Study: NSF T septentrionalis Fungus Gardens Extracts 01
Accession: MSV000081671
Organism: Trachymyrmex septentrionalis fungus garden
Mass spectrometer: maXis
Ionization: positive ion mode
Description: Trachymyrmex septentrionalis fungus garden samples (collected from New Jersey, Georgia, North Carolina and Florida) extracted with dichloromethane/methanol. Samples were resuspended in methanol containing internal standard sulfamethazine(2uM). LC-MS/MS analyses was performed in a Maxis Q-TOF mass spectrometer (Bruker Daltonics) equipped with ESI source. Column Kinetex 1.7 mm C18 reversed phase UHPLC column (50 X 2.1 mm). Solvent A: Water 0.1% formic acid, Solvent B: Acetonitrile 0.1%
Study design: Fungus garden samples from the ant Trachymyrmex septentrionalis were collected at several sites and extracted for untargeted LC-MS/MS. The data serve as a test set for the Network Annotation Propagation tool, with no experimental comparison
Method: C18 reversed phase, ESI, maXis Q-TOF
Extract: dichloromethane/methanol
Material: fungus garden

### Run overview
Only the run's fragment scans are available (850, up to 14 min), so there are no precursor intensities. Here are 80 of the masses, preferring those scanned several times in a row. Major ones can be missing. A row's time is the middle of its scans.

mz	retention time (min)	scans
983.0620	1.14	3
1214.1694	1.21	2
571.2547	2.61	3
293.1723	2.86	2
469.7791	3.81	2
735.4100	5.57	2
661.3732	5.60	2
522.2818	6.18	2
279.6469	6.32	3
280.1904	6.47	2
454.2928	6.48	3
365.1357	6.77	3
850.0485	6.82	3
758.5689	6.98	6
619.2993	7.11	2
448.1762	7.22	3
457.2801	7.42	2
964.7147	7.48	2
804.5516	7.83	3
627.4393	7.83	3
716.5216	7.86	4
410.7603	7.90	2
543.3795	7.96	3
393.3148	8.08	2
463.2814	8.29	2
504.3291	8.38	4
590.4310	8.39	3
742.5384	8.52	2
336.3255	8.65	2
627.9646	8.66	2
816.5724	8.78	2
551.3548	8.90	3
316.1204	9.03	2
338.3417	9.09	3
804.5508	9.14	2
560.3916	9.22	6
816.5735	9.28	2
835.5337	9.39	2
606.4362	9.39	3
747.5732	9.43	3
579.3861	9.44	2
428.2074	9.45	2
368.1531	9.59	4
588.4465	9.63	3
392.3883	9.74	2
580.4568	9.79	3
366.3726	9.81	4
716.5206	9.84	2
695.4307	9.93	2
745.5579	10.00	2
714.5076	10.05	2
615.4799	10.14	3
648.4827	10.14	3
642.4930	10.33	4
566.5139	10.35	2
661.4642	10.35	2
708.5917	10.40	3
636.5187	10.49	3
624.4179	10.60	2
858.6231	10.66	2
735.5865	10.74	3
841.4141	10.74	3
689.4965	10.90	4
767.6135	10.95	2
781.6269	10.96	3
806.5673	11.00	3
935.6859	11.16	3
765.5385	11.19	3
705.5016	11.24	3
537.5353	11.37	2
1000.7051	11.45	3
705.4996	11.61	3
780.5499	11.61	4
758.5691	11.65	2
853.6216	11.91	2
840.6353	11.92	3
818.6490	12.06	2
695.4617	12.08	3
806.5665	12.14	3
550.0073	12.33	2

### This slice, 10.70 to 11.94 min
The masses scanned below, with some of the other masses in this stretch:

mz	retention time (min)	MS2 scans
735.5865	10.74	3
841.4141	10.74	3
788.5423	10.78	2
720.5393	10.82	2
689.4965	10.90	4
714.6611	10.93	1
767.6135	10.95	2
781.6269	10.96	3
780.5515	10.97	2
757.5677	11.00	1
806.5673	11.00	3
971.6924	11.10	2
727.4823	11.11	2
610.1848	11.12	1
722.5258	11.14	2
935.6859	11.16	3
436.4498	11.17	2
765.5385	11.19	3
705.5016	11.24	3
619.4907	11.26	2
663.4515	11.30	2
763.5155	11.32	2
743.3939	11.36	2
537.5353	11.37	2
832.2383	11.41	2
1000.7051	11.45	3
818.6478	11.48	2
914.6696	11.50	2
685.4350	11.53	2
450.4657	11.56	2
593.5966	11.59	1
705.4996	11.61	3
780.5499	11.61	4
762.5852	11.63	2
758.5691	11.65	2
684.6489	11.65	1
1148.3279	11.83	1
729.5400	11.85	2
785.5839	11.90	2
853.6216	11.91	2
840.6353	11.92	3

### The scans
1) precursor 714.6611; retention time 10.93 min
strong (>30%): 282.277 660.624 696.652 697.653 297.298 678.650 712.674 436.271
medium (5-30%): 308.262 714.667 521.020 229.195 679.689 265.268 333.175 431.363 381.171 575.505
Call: Composition C43H88NO6+; not identified further. This scan alone may not settle the call.

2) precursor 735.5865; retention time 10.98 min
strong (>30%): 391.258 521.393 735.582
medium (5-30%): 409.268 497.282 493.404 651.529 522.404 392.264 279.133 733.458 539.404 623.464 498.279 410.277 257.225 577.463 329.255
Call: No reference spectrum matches. Candidate ion formulas, none certain: C43H79N2O7+ 0.20.

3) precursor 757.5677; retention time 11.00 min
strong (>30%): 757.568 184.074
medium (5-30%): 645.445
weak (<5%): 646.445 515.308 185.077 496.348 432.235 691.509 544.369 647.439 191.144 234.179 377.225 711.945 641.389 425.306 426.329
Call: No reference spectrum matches. Candidate ion formulas, none certain: C40H77N4O9+ 0.11.

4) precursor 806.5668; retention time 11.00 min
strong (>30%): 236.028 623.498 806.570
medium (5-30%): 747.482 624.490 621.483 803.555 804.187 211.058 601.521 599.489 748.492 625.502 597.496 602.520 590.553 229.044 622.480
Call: Tentatively the lipid PC O-36:4;O (C44H82NO8P, [M+Na]+). (p = 0.58).
Fragment ions:
  211.058: C8H12NaO5+
  236.028: C5H12NNaO6P+
  806.570: precursor

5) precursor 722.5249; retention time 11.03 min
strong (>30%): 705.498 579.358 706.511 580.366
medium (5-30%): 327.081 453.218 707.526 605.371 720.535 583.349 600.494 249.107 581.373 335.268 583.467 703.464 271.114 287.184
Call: Best ion formula, uncertain: C45H73NO4P+. This ion alone may not settle the call. (p = 0.54).
Fragment ions:
  453.218: C27H34O4P+
  579.358: C36H52O4P+ loss of C9H21N
  580.366: C36H53O4P+•
  581.373: C36H54O4P+ loss of C9H19N
  705.498: C45H70O4P+ loss of NH3
  706.511: C45H71O4P+•

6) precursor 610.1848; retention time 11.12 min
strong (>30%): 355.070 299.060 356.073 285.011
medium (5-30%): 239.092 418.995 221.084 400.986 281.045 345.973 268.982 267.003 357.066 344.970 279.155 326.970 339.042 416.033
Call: Likely siloxane background ion. (p = 0.95)

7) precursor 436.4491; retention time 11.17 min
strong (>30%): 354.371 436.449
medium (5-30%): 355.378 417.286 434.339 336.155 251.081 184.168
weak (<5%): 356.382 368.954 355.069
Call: Composition C29H58NO+; not identified further. This scan alone may not settle the call.

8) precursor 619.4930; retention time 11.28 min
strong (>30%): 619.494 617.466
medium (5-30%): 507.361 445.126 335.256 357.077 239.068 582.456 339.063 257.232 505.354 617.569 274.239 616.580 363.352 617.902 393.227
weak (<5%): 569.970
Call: Best ion formula, uncertain: C38H67O6+. This scan alone may not settle the call.

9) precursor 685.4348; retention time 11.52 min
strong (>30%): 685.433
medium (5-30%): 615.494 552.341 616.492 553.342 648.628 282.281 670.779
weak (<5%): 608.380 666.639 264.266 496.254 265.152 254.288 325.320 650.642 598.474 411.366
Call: Best ion formula, uncertain: C42H63NaO4P+. This scan alone may not settle the call.

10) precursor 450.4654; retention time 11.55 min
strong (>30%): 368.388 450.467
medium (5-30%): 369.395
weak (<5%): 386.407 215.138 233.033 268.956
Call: C30H60NO+; most likely C30H59NO as [M+H]+. No structure assigned. (p = 0.79). Likely class: Fatty Acyls.
Fragment ions:
  368.388: C24H50NO+ loss of C6H10
  450.467: precursor

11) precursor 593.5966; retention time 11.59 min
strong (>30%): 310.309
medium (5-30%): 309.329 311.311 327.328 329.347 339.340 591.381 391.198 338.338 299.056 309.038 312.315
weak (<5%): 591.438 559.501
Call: Best ion formula, uncertain: C38H77N2O2+. This scan alone may not settle the call. (p = 0.73).
Fragment ions:
  310.309: C20H40NO+
Chance of each structure for C38H76N2O2 [M+H]+:
  CCCCCCCCCCCCCCCCCC(=O)NCCNC(=O)CCCCCCCCCCCCCCCCC 0.29
  CC(C)CCCCCCCCCCCCCCC(=O)NCCNC(=O)CCCCCCCCCCCCCCC(C)C 0.03
  not listed 0.68

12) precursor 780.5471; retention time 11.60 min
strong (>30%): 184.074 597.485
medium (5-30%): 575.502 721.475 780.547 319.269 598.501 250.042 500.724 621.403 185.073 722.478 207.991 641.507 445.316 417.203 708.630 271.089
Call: Best ion formula, uncertain: C42H80NNaO8P+. This scan alone may not settle the call. (p = 0.80).
Fragment ions:
  641.507: C41H70O3P+
  721.475: C39H71NaO8P+ loss of C3H9N
  780.547: precursor

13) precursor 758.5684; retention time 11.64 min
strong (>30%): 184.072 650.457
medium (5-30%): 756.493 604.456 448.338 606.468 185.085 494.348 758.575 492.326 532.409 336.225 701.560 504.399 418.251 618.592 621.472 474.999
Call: [M+H]+ of PC 34:2, C42H80NO8P (rule-based lipid annotation).

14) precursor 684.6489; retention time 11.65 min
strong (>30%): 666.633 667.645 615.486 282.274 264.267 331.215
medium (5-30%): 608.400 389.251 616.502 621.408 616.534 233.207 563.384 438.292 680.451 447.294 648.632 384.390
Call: Best ion formula, uncertain: C42H86NO5+. Much of the strong signal is not assigned to this ion.

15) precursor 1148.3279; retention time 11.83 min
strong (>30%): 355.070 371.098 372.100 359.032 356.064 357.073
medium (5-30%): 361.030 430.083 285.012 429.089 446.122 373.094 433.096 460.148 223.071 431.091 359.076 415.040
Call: Likely siloxane background ion. This scan alone may not settle the call. (p = 0.93)

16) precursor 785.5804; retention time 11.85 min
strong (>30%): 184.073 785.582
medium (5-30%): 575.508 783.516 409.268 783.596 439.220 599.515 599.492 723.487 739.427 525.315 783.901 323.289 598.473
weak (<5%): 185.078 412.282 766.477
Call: Best ion formula, uncertain: C43H82N2O8P+. (p = 0.82).
Fragment ions:
  184.073: C5H15NO4P+
  409.268: C22H37N2O5+
  412.282: C19H43NO6P+
  439.220: C18H36N2O8P+
  599.492: C34H68N2O4P+ loss of C9H14O4
  785.582: precursor

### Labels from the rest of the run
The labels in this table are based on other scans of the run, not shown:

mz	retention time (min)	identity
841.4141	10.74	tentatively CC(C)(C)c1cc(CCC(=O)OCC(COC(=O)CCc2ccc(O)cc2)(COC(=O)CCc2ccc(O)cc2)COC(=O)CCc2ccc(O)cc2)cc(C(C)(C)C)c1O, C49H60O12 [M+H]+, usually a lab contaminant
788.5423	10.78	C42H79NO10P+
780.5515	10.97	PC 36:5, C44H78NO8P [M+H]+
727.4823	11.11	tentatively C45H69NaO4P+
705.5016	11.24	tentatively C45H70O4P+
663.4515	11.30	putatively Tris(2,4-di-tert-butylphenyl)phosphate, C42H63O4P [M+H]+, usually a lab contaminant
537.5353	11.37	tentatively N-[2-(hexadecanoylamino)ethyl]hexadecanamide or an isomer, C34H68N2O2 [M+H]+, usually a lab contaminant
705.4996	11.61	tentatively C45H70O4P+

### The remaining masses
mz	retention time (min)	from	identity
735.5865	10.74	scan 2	no label
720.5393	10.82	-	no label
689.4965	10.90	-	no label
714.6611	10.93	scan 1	probably C43H88NO6+
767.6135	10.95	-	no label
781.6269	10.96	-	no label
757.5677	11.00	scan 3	no label
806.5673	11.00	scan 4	tentatively PC O-36:4;O, C44H82NO8P [M+Na]+
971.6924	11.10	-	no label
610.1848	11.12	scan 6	probably a siloxane background ion
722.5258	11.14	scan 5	tentatively C45H73NO4P+
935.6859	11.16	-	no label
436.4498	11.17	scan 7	probably C29H58NO+
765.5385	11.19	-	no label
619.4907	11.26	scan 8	tentatively C38H67O6+
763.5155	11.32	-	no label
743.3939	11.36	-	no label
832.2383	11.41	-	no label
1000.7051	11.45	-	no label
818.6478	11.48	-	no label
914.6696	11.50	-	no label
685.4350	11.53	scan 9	tentatively C42H63NaO4P+
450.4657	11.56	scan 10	probably C30H59NO [M+H]+
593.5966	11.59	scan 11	tentatively C38H77N2O2+
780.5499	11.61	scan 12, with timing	probably [M+Na]+ of the molecule that gives 758.5691 (PC 34:2)
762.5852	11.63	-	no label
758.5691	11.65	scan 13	PC 34:2, C42H80NO8P [M+H]+
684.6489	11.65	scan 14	tentatively C42H86NO5+ (the spectrum may be mixed)
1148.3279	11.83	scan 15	probably a siloxane background ion
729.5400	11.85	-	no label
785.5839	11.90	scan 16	tentatively C43H82N2O8P+
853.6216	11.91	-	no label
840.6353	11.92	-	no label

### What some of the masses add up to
- At 11.65 min, 2 masses probably come from one molecule, PC 34:2 (C42H80NO8P): 758.5691 [M+H]+ and 780.5499 [M+Na]+.